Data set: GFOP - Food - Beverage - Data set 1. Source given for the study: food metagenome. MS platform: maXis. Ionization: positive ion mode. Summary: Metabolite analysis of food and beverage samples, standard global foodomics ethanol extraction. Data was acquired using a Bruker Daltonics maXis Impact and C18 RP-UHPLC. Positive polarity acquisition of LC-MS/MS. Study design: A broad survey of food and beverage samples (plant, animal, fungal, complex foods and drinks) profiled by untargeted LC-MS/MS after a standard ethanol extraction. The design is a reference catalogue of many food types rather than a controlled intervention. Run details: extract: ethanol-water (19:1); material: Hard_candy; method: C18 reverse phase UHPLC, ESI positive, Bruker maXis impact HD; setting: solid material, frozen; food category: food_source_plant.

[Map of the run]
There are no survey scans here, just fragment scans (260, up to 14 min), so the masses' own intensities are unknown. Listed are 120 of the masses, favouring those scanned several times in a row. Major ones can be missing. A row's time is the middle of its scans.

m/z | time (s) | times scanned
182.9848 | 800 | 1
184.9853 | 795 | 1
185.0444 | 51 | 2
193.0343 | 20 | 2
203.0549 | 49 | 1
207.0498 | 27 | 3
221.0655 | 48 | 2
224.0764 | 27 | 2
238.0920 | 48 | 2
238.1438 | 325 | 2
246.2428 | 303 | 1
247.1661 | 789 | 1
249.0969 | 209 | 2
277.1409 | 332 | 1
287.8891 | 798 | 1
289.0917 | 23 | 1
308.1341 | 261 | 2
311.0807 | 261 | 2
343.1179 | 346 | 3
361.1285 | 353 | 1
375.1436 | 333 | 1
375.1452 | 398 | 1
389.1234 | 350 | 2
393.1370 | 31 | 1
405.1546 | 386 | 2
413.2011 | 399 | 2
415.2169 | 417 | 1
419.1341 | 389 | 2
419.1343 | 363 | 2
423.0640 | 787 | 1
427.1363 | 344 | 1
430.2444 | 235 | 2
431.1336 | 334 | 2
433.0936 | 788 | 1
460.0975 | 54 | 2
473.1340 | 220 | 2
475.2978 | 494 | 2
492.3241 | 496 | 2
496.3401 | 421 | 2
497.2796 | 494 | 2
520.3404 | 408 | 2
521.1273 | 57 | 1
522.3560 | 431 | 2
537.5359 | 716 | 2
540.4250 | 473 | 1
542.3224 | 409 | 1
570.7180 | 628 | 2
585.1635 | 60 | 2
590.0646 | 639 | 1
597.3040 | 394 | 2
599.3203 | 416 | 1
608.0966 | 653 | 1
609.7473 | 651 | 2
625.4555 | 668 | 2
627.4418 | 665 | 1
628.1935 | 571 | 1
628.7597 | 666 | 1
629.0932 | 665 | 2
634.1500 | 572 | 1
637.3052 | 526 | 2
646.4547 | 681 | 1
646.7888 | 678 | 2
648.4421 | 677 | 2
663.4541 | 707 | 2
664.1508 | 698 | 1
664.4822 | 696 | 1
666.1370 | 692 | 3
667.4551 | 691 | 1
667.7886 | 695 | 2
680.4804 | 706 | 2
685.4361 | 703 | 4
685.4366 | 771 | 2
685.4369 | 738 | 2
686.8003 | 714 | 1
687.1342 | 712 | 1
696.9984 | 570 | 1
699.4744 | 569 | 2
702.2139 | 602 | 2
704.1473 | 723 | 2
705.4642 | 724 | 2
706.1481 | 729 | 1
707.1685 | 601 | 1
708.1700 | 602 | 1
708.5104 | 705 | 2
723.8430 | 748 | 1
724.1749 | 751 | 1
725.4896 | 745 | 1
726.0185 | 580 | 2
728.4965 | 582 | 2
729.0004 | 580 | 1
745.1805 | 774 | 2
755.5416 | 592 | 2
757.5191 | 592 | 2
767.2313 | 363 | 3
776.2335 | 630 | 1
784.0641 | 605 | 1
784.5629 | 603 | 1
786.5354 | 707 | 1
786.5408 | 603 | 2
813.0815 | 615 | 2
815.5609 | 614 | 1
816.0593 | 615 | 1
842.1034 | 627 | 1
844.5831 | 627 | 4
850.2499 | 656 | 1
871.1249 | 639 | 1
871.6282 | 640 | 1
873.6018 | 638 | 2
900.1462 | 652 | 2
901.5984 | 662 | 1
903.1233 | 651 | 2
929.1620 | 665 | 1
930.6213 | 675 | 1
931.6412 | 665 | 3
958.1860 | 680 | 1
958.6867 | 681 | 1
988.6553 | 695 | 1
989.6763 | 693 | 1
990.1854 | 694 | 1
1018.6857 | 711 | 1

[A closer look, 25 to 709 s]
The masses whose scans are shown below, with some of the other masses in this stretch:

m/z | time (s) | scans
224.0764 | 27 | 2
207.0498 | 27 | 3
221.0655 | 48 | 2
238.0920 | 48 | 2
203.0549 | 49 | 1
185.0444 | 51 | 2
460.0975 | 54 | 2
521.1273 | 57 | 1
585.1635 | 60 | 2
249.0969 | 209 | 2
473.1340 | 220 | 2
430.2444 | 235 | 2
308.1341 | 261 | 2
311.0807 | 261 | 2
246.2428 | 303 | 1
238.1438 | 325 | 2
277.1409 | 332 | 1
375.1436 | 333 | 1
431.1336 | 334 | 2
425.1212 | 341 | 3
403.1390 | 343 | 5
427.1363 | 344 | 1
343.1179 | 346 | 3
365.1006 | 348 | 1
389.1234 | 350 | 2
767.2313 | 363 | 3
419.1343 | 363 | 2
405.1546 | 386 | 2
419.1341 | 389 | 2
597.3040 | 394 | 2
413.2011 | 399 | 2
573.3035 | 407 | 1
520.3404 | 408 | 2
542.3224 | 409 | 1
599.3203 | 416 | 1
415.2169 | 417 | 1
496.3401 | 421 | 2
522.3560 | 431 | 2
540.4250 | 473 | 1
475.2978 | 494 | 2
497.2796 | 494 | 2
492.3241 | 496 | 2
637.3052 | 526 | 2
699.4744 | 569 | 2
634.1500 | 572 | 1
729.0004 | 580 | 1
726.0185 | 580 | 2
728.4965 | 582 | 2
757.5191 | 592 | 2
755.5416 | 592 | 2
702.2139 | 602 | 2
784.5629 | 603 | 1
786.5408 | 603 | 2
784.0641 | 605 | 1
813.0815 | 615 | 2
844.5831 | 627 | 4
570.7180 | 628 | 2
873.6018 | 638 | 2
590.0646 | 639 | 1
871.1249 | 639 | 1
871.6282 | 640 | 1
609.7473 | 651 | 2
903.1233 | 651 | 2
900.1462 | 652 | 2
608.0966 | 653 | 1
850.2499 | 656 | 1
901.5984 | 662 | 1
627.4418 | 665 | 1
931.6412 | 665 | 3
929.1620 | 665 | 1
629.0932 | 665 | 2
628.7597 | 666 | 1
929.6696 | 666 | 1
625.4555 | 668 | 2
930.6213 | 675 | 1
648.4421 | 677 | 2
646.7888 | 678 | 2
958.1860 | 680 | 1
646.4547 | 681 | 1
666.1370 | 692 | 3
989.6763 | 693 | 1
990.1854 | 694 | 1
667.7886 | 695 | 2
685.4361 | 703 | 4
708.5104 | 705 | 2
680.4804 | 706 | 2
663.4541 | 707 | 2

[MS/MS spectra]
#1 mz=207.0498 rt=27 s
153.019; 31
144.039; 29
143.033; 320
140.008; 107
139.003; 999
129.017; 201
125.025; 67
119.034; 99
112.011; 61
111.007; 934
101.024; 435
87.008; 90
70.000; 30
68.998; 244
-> C7H11O7+; most likely C7H10O7 as [M+H]+. No structure assigned. Class: Carboxylic acids and derivatives. A better scan would help confirm this.
Peak assignments:
  143.033: C6H7O4+ (CH2O2 + H2O lost)
  119.034: C4H7O4+ (C3H4O3 lost)
  101.024: C4H5O3+
  87.008: C3H3O3+
  68.998: C3HO2+
Candidates for C7H10O7 [M+H]+, with the chance of each:
  2-hydroxy-2-(2-methoxy-2-oxoethyl)butanedioic acid, COC(=O)CC(O)(CC(=O)O)C(=O)O: 45%
  not listed: 55%

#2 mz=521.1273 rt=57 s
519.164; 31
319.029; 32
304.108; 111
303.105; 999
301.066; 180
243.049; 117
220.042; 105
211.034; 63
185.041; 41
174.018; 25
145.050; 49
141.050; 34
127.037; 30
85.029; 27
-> Tentative composition C22H26NaO13+. This ion alone may not settle the call.
Peak assignments:
  303.105: C11H20NaO8+
  145.050: C6H9O4+

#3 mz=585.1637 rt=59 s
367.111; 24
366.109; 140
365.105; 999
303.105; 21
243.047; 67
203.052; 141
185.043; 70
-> C20H34NaO18+; most likely C20H34O18 as [M+Na]+. No structure assigned.
Peak assignments:
  365.105: C12H22NaO11+
  243.047: C8H12NaO7+
  203.052: C6H12NaO6+
Candidates for C20H34O18 [M+Na]+, with the chance of each:
  O=C(O)C1(OC2C(O)C(CO)OC(OC3C(CO)OC(O)C(O)C3O)C2O)CC(O)C(O)C(C(O)CO)O1 (in silico): 13%
  CC(=O)OC1(OC2C(CO)OC(OC3C(CO)OC(O)C(O)C3O)C(O)C2O)OC(CO)C(O)C(O)C1O: 3%
  not listed: 84%

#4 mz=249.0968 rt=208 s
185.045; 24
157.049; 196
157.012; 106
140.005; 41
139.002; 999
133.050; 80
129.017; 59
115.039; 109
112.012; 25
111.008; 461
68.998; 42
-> C10H17O7+; most likely C10H16O7 as [M+H]+. No structure assigned. Some main peaks are unassigned, so the spectrum may be mixed.

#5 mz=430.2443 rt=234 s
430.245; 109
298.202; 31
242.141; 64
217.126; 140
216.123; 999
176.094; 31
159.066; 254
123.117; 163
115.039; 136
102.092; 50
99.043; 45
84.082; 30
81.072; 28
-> [M+H]+ of C21H35NO8, probably COC(=O)CCC(=O)OCCN1C(C)(C)CC(OC(=O)CCC(=O)OC)CC1(C)C. Class: Carboxylic acids and derivatives.
Peak assignments:
  430.245: precursor
  216.123: C10H18NO4+
  159.066: C7H11O4+ (piece *CCOC(=O)CCC(=O)OC)
  123.117: C9H15+
  115.039: C5H7O3+ (piece *C(=O)CCC(=O)OC)
  102.092: C5H12NO+
  99.043: C5H7O2+
Candidates for C21H35NO8 [M+H]+, with the chance of each:
  COC(=O)CCC(=O)OCCN1C(C)(C)CC(OC(=O)CCC(=O)OC)CC1(C)C: 78%
  not listed: 22%

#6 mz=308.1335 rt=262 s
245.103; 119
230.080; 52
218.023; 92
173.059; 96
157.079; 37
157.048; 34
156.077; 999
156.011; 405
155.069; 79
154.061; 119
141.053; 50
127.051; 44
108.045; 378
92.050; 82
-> Small ions: 156.077 C6H10N3O2+, 154.061 C6H8N3O2+, 108.045 C6H6NO+, 92.050 C6H6N+.

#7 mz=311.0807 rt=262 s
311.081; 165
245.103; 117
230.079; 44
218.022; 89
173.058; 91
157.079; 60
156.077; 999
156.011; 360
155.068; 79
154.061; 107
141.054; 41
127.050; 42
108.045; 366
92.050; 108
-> [M+H]+ of C12H14N4O4S, probably Sulfadimethoxine, COc1cc(NS(=O)(=O)c2ccc(N)cc2)nc(OC)n1. Class: Benzene and substituted derivatives.
Peak assignments:
  311.081: precursor
  245.103: C12H13N4O2+ (H2O2S lost)
  156.077: C6H10N3O2+ (piece *Nc1cc(OC)nc(OC)n1)
  156.011: C6H6NO2S+ (piece *S(=O)(=O)c1ccc(N)cc1)
  154.061: C6H8N3O2+ (piece *Nc1cc(OC)nc(OC)n1)
  127.050: C5H7N2O2+
  108.045: C6H6NO+
  92.050: C6H6N+ (piece *c1ccc(N)cc1)
Candidates for C12H14N4O4S [M+H]+, with the chance of each:
  Sulfadimethoxine, COc1cc(NS(=O)(=O)c2ccc(N)cc2)nc(OC)n1: 79%
  sulphamoprine, COc1cc(OC)nc(NS(=O)(=O)c2ccc(N)cc2)n1: 9%
  Sulfadoxine, COc1ncnc(NS(=O)(=O)c2ccc(N)cc2)c1OC: 5%
  not listed: 7%

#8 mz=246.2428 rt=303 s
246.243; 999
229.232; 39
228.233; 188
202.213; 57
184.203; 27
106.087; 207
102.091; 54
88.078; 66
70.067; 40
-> Composition C14H32NO2+; not identified further. A better scan would help confirm this.

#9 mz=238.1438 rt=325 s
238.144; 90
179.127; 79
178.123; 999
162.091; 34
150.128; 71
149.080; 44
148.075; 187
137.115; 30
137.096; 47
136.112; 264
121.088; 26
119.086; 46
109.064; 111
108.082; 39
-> C13H20NO3+; most likely C13H19NO3 as [M+H]+. No structure assigned.
Peak assignments:
  238.144: precursor
  178.123: C11H16NO+ (C2H4O2 lost)
  150.128: C10H16N+ (C3H4O3 lost)
  148.075: C9H10NO+ (C4H10O2 lost)
  137.096: C9H13O+
  136.112: C9H14N+
  119.086: C9H11+
  109.064: C7H9O+

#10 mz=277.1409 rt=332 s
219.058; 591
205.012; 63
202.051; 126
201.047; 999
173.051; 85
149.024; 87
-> Tentative composition C14H22NaO4+. This ion alone may not settle the call. Some main peaks are unassigned, so the spectrum may be mixed.

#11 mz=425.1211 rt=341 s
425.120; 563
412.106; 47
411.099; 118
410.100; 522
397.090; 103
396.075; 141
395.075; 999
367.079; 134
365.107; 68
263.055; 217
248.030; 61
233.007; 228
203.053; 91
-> [M+Na]+ of C21H22O8; best candidate, uncertain: Nobiletin, COc1ccc(-c2cc(=O)c3c(OC)c(OC)c(OC)c(OC)c3o2)cc1OC. Class: Flavonoids.
Peak assignments:
  425.120: precursor
  397.090: C19H18NaO8+ (C2H4 lost)
  395.075: C19H16NaO8+ (C2H6 lost)
  367.079: C18H16NaO7+ (C3H6O lost)
  263.055: C13H11O6+
  233.007: C9H6NaO6+
  203.053: C6H12NaO6+
Candidates for C21H22O8 [M+Na]+, with the chance of each:
  Nobiletin, COc1ccc(-c2cc(=O)c3c(OC)c(OC)c(OC)c(OC)c3o2)cc1OC: 68%
  not listed: 32%

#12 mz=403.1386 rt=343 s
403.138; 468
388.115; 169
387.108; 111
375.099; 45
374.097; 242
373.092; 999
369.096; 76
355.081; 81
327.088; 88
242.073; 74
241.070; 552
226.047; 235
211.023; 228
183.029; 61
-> Comes out with scan 11, and the two masses fit one molecule, C21H22O8, as [M+Na]+ there and [M+H]+ here. Tentatively Nobiletin, COc1ccc(-c2cc(=O)c3c(OC)c(OC)c(OC)c(OC)c3o2)cc1OC or a related isomer (C21H22O8, [M+H]+). Class: Flavonoids.
Peak assignments:
  403.138: precursor
  388.115: C20H20O8+•
  387.108: C20H19O8+ (CH4 lost)
  373.092: C19H17O8+ (C2H6 lost)
  355.081: C19H15O7+
  226.047: C10H10O6+•
  183.029: C8H7O5+
Candidates for C21H22O8 [M+H]+, with the chance of each:
  Nobiletin, COc1ccc(-c2cc(=O)c3c(OC)c(OC)c(OC)c(OC)c3o2)cc1OC: 11%
  2-(2,6-dimethoxyphenyl)-5,6,7,8-tetramethoxychromen-4-one, COc1cccc(OC)c1-c1cc(=O)c2c(OC)c(OC)c(OC)c(OC)c2o1: 9%
  not listed: 80%

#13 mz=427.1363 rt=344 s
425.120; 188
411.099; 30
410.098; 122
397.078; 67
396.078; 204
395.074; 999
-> Composition C21H24NaO8+; not identified further. This ion alone may not settle the call. Some main peaks are unassigned, so the spectrum may be mixed.

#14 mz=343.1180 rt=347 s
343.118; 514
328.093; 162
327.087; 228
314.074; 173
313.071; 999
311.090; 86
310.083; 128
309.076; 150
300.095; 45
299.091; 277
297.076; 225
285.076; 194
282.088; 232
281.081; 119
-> [M+H]+ of Scutellarein tetramethyl ether (C19H18O6); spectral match. COc1ccc(-c2cc(=O)c3c(OC)c(OC)c(OC)cc3o2)cc1. Belongs to Phenylpropanoids and polyketides > Flavonoids.
Peak assignments:
  343.118: precursor
  327.087: C18H15O6+ (CH4 lost)
  313.071: C17H13O6+ (C2H6 lost)
  310.083: C18H14O5+•
  309.076: C18H13O5+
  299.091: C17H15O5+ (C2H4O lost)
  297.076: C17H13O5+ (C2H6O lost)
  285.076: C16H13O5+ (C3H6O lost)
  282.088: C17H14O4+•
  281.081: C17H13O4+ (C2H6O2 lost)

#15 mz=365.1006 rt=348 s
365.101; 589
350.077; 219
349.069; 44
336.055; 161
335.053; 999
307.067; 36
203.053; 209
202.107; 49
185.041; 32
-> Elutes with scan 14, and together they fit one molecule, C19H18O6, as [M+H]+ there and [M+Na]+ here. From this scan alone: Tentatively 6-Demethoxytangeretin, COc1ccc(-c2cc(=O)c3c(OC)cc(OC)c(OC)c3o2)cc1 or a related isomer (C19H18O6, [M+Na]+). Class: Flavonoids.
Peak assignments:
  365.101: precursor
  350.077: C18H15NaO6+•
  349.069: C18H14NaO6+ (CH4 lost)
  335.053: C17H12NaO6+ (C2H6 lost)

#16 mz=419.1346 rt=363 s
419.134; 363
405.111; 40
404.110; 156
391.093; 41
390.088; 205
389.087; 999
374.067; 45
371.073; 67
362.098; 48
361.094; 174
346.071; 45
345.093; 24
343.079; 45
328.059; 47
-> C21H23O9+; most likely C21H22O9 as [M+H]+. No structure assigned. Class: Flavonoids. This ion alone may not settle the call.
Peak assignments:
  419.134: precursor
  404.110: C20H20O9+•
  389.087: C19H17O9+ (C2H6 lost)

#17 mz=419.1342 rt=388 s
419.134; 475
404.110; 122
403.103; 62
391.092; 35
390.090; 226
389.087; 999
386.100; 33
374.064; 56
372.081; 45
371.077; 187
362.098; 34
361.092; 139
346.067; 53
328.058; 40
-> Tentatively 7-Hydroxy-3,3',4',5,6,8-hexamethoxyflavone, COc1ccc(-c2oc3c(OC)c(O)c(OC)c(OC)c3c(=O)c2OC)cc1OC or a related isomer (C21H22O9, [M+H]+). Class: Flavonoids.
Peak assignments:
  419.134: precursor
  404.110: C20H20O9+•
  403.103: C20H19O9+ (CH4 lost)
  389.087: C19H17O9+ (C2H6 lost)
  371.077: C19H15O8+
  361.092: C18H17O8+ (C3H6O lost)

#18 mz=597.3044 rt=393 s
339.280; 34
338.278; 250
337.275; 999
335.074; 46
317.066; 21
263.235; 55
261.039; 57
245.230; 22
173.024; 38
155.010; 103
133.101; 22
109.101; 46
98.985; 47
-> A weak lead: LPI 18:2, C27H49O12P, [M+H]+.
Peak assignments:
  337.275: C21H37O3+
  335.074: C9H20O11P+
  155.010: C3H8O5P+
  109.101: C8H13+
  98.985: H4O4P+

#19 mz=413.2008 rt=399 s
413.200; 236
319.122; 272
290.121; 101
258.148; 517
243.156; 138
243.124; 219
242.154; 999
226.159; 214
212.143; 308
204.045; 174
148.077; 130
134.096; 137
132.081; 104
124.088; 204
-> Small ions: 134.096 C9H12N+, 132.081 C9H10N+. Ranked ion formulas (unconfirmed): C22H29N4O2S+, score 0.37.

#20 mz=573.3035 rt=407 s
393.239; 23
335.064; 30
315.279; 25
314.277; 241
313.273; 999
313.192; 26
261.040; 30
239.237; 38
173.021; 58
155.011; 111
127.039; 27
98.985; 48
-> Probably LPI 16:0, C25H49O12P, as [M+H]+.
Peak assignments:
  313.273: C19H37O3+
  173.021: C3H10O6P+
  155.011: C3H8O5P+
  98.985: H4O4P+

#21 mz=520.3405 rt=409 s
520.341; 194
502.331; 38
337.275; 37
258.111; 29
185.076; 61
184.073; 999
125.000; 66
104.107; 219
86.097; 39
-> Lipid: LPC 18:2 (C26H50NO7P, [M+H]+).
Peak assignments:
  520.341: precursor
  184.073: C5H15NO4P+
  125.000: C2H6O4P+
  104.107: C5H14NO+

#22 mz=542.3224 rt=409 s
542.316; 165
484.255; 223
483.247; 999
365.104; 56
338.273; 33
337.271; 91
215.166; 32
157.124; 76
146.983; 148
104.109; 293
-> Comes out with scan 21, and together they fit one molecule, C26H50NO7P, as [M+H]+ there and [M+Na]+ here. That would make the ion C26H50NNaO7P+.

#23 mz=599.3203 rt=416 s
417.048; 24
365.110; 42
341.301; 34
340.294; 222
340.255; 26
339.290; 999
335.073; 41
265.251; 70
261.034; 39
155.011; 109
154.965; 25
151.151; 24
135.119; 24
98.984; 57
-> Probably LPI 18:1, C27H51O12P, as [M+H]+. A better scan would help confirm this.
Peak assignments:
  339.290: C21H39O3+
  335.073: C9H20O11P+
  155.011: C3H8O5P+
  98.984: H4O4P+

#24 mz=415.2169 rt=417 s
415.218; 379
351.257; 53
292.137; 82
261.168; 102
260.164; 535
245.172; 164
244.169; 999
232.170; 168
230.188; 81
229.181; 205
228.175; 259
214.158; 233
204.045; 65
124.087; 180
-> Tentative composition C22H31N4O2S+.
Peak assignments:
  415.218: precursor
  292.137: C16H22NO2S+
  260.164: C16H22NO2+
  244.169: C16H22NO+
  232.170: C15H22NO+
  228.175: C16H22N+
  214.158: C15H20N+
  124.087: C6H10N3+

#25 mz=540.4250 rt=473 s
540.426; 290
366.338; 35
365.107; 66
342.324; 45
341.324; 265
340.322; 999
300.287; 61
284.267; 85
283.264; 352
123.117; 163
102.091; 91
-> C31H58NO6+; most likely C31H57NO6 as [M+H]+. No structure assigned. Class: Fatty Acyls.
Peak assignments:
  540.426: precursor
  340.322: C21H42NO2+
  283.264: C18H35O2+
  123.117: C9H15+
  102.091: C5H12NO+
Candidates for C31H57NO6 [M+H]+, with the chance of each:
  CCCCCCCCCCCCCCCC(=O)OCCN1C(C)(C)CC(OC(=O)CCC(=O)O)CC1(C)C (in silico): 23%
  not listed: 77%

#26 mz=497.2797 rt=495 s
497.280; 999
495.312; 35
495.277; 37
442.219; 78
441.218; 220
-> [M+Na]+ of C28H43O4P; best candidate, uncertain: bis(2,4-ditert-butylphenyl) hydrogen phosphate, CC(C)(C)c1ccc(OP(=O)(O)Oc2ccc(C(C)(C)C)cc2C(C)(C)C)c(C(C)(C)C)c1. Class: Organic phosphoric acids and derivatives. This ion alone may not settle the call.
Peak assignments:
  441.218: C24H35NaO4P+ (C4H8 lost)

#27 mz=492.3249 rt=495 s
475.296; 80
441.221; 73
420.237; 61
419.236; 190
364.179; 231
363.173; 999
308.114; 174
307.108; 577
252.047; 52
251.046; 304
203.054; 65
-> Appears at about the same time as scan 26, and the two masses fit one molecule, C28H43O4P, as [M+Na]+ there and [M+NH4]+ here. [M+NH4]+ of C28H43O4P; best candidate, uncertain: bis(2,4-ditert-butylphenyl) hydrogen phosphate, CC(C)(C)c1ccc(OP(=O)(O)Oc2ccc(C(C)(C)C)cc2C(C)(C)C)c(C(C)(C)C)c1. Class: Organic phosphoric acids and derivatives.
Peak assignments:
  475.296: C28H44O4P+ (NH3 lost)
  419.236: C24H36O4P+ (C4H11N lost)
  363.173: C20H28O4P+
  251.046: C12H12O4P+
Candidates for C28H43O4P [M+NH4]+, with the chance of each:
  bis(2,4-ditert-butylphenyl) hydrogen phosphate, CC(C)(C)c1ccc(OP(=O)(O)Oc2ccc(C(C)(C)C)cc2C(C)(C)C)c(C(C)(C)C)c1: 64%
  bis(2,6-ditert-butylphenyl) hydrogen phosphate, CC(C)(C)c1cccc(C(C)(C)C)c1OP(=O)(O)Oc1c(C(C)(C)C)cccc1C(C)(C)C: 4%
  bis(3,5-ditert-butylphenyl) hydrogen phosphate, CC(C)(C)c1cc(OP(=O)(O)Oc2cc(C(C)(C)C)cc(C(C)(C)C)c2)cc(C(C)(C)C)c1: 3%
  not listed: 29%

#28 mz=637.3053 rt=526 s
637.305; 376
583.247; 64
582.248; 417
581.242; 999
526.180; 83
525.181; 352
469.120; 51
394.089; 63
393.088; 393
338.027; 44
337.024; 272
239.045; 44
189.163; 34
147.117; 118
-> Tentative composition C33H51O8P2+.
Peak assignments:
  637.305: precursor
  581.242: C29H43O8P2+ (C4H8 lost)
  525.181: C25H35O8P2+
  469.120: C21H27O8P2+
  393.088: C15H23O8P2+
  337.024: C11H15O8P2+
  239.045: C4H17O7P2+
  147.117: C11H15+
Candidates for C33H50O8P2 [M+H]+, with the chance of each:
  CC(C)(C)c1ccc(OP2(=O)OCC3(CO2)COP(=O)(Oc2ccc(C(C)(C)C)cc2C(C)(C)C)OC3)c(C(C)(C)C)c1: 47%
  not listed: 53%

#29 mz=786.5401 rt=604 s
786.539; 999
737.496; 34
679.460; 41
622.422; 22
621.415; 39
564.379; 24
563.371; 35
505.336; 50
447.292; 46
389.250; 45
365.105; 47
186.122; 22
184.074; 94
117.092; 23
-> Tentative composition C44H78NNaO7P+. This ion alone may not settle the call.

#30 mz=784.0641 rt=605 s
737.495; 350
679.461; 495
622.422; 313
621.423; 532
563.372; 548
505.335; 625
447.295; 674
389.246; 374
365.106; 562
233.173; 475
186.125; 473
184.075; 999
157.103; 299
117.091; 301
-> Small ions: 117.091 C6H13O2+.

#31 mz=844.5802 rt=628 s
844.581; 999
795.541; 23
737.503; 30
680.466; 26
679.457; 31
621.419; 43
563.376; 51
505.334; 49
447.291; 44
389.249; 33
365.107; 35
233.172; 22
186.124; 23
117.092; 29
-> Small ions: 117.092 C6H13O2+.

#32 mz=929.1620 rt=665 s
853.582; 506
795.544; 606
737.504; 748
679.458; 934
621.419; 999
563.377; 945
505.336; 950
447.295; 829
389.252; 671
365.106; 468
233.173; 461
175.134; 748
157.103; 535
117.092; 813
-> Small ions: 117.092 C6H13O2+.

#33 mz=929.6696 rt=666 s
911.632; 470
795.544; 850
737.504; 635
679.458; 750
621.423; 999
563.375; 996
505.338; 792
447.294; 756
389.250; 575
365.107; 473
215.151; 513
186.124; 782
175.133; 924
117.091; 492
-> Small ions: 117.091 C6H13O2+.

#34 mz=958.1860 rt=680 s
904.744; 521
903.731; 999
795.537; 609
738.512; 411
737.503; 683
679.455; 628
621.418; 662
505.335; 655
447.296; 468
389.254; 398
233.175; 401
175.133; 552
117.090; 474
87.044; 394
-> Small ions: 87.044 C4H7O2+.

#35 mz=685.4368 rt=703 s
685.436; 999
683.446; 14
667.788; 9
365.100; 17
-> Tentative composition C42H63NaO4P+. This ion alone may not settle the call.

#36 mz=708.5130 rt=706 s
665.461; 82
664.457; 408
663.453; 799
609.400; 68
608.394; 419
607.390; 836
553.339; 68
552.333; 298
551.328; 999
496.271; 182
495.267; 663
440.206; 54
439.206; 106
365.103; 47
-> Ranked ion formulas (unconfirmed): C44H71NO4P+, score 0.08.

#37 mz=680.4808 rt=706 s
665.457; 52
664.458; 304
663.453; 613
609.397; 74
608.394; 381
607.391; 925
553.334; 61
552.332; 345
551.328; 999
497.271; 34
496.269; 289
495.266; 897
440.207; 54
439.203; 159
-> [M+NH4]+ of C42H63O4P, probably Tris(2,4-di-tert-butylphenyl)phosphate, CC(C)(C)c1ccc(OP(=O)(Oc2ccc(C(C)(C)C)cc2C(C)(C)C)Oc2ccc(C(C)(C)C)cc2C(C)(C)C)c(C(C)(C)C)c1. Class: Organic phosphoric acids and derivatives.
Peak assignments:
  663.453: C42H64O4P+ (NH3 lost)
  607.391: C38H56O4P+ (C4H11N lost)
  551.328: C34H48O4P+
  495.266: C30H40O4P+
  439.203: C26H32O4P+
Candidates for C42H63O4P [M+NH4]+, with the chance of each:
  Tris(2,4-di-tert-butylphenyl)phosphate, CC(C)(C)c1ccc(OP(=O)(Oc2ccc(C(C)(C)C)cc2C(C)(C)C)Oc2ccc(C(C)(C)C)cc2C(C)(C)C)c(C(C)(C)C)c1: 80%
  not listed: 20%

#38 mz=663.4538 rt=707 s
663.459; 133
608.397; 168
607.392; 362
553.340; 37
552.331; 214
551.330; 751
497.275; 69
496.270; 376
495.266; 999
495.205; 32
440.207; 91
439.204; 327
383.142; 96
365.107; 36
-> Comes out with scan 37, and the two masses fit one molecule, C42H63O4P, as [M+NH4]+ there and [M+H]+ here. Putatively Tris(2,4-di-tert-butylphenyl)phosphate (C42H63O4P, [M+H]+): CC(C)(C)c1ccc(OP(=O)(Oc2ccc(C(C)(C)C)cc2C(C)(C)C)Oc2ccc(C(C)(C)C)cc2C(C)(C)C)c(C(C)(C)C)c1 Regioisomers cannot be ruled out by MS2. Compound class: Organic acids and derivatives > Organic phosphoric acids and derivatives.
Peak assignments:
  663.459: precursor
  607.392: C38H56O4P+ (C4H8 lost)
  551.330: C34H48O4P+
  495.266: C30H40O4P+
  439.204: C26H32O4P+

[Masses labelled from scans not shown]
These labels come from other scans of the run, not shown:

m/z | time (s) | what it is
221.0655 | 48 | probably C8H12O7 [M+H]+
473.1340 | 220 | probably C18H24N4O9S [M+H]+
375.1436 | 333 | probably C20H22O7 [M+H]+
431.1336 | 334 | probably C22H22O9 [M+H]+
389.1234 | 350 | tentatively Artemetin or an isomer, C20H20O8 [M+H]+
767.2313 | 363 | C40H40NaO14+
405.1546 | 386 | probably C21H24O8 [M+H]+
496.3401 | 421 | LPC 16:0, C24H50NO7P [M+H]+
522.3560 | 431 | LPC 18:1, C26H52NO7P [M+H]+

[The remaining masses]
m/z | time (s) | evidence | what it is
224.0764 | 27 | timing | probably [M+NH4]+ of the molecule that gives 207.0498 (C7H10O7)
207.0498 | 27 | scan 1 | probably C7H10O7 [M+H]+
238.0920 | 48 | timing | probably [M+NH4]+ of the molecule that gives 221.0655 (C8H12O7)
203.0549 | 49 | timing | probably [M+H-H2O]+ of the molecule that gives 221.0655 (C8H12O7)
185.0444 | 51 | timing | probably [M+H-2H2O]+ of the molecule that gives 221.0655 (C8H12O7)
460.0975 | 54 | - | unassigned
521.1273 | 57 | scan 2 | tentatively C22H26NaO13+
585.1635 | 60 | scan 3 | probably C20H34O18 [M+Na]+
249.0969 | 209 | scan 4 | probably C10H16O7 [M+H]+ (the spectrum may be mixed)
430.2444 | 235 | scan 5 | likely COC(=O)CCC(=O)OCCN1C(C)(C)CC(OC(=O)CCC(=O)OC)CC1(C)C, C21H35NO8 [M+H]+, usually a lab contaminant
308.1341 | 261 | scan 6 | unassigned
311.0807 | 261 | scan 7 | likely Sulfadimethoxine, C12H14N4O4S [M+H]+, often an added standard
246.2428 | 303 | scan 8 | probably C14H32NO2+
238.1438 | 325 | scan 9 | probably C13H19NO3 [M+H]+
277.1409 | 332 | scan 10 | tentatively C14H22NaO4+ (the spectrum may be mixed)
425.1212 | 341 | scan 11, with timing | probably [M+Na]+ of the molecule that gives 403.1390 (tentatively Nobiletin or an isomer)
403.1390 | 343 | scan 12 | tentatively Nobiletin or an isomer, C21H22O8 [M+H]+
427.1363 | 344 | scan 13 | probably C21H24NaO8+ (the spectrum may be mixed)
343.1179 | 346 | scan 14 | putatively Scutellarein tetramethyl ether, C19H18O6 [M+H]+
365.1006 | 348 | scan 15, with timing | tentatively 6-Demethoxytangeretin or an isomer, C19H18O6 [M+Na]+, though it may just be [M+Na]+ of the molecule that gives 343.1179 (putatively Scutellarein tetramethyl ether)
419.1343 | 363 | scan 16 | probably C21H22O9 [M+H]+
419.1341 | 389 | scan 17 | tentatively 7-Hydroxy-3,3',4',5,6,8-hexamethoxyflavone or an isomer, C21H22O9 [M+H]+
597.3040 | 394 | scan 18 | tentatively LPI 18:2, C27H49O12P [M+H]+
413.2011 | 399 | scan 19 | unassigned
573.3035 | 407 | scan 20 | likely LPI 16:0, C25H49O12P [M+H]+
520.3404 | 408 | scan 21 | LPC 18:2, C26H50NO7P [M+H]+
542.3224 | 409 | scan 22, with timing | probably [M+Na]+ of the molecule that gives 520.3404 (LPC 18:2)
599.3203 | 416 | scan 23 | likely LPI 18:1, C27H51O12P [M+H]+
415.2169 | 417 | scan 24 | tentatively C22H31N4O2S+
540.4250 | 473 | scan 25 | probably C31H57NO6 [M+H]+
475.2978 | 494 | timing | probably [M+H]+ of the molecule that gives 492.3241 (C28H43O4P), usually a lab contaminant
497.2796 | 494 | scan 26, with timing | probably [M+Na]+ of the molecule that gives 492.3241 (C28H43O4P), usually a lab contaminant
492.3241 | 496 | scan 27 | tentatively bis(2,4-ditert-butylphenyl) hydrogen phosphate, C28H43O4P [M+NH4]+, usually a lab contaminant
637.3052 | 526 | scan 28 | tentatively C33H51O8P2+
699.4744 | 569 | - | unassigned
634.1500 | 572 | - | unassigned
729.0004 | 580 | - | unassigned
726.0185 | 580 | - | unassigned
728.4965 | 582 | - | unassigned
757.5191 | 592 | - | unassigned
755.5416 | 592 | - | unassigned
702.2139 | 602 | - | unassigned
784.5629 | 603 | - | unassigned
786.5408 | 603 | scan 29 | tentatively C44H78NNaO7P+
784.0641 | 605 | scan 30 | unassigned
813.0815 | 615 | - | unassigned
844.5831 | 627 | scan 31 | unassigned
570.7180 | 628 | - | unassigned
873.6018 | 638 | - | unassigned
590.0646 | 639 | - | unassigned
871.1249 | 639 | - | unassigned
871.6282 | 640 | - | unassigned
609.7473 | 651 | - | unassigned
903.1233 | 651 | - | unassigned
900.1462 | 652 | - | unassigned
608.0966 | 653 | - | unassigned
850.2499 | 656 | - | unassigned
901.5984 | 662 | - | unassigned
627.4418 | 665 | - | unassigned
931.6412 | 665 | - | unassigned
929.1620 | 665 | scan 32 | unassigned
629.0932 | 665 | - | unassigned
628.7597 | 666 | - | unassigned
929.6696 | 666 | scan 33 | unassigned
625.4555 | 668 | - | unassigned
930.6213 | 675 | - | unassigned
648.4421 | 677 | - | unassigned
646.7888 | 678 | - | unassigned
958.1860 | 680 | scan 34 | unassigned
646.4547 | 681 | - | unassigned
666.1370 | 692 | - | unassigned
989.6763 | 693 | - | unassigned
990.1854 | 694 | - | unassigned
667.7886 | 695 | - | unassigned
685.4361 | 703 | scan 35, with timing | probably [M+Na]+ of the molecule that gives 663.4541 (putatively Tris(2,4-di-tert-butylphenyl)phosphate), usually a lab contaminant
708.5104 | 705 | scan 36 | unassigned
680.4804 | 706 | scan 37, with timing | probably [M+NH4]+ of the molecule that gives 663.4541 (putatively Tris(2,4-di-tert-butylphenyl)phosphate), usually a lab contaminant
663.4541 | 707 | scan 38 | putatively Tris(2,4-di-tert-butylphenyl)phosphate, C42H63O4P [M+H]+, usually a lab contaminant

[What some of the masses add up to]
- At 27 s, 2 masses probably come from one molecule, C7H10O7: 207.0498 [M+H]+ and 224.0764 [M+NH4]+.
- At 48 s, 4 masses probably come from one molecule, C8H12O7: 221.0655 [M+H]+, 238.0920 [M+NH4]+, 203.0549 [M+H-H2O]+ and 185.0444 [M+H-2H2O]+.
- At 343 s, 2 masses probably come from one molecule, tentatively Nobiletin or an isomer (C21H22O8): 403.1390 [M+H]+ and 425.1212 [M+Na]+.
- At 408 s, 2 masses probably come from one molecule, LPC 18:2 (C26H50NO7P): 520.3404 [M+H]+ and 542.3224 [M+Na]+.
- At 496 s, 3 masses probably come from one molecule, tentatively bis(2,4-ditert-butylphenyl) hydrogen phosphate (C28H43O4P), usually a lab contaminant: 492.3241 [M+NH4]+, 475.2978 [M+H]+ and 497.2796 [M+Na]+.
- At 707 s, 3 masses probably come from one molecule, putatively Tris(2,4-di-tert-butylphenyl)phosphate (C42H63O4P), usually a lab contaminant: 663.4541 [M+H]+, 685.4361 [M+Na]+ and 680.4804 [M+NH4]+.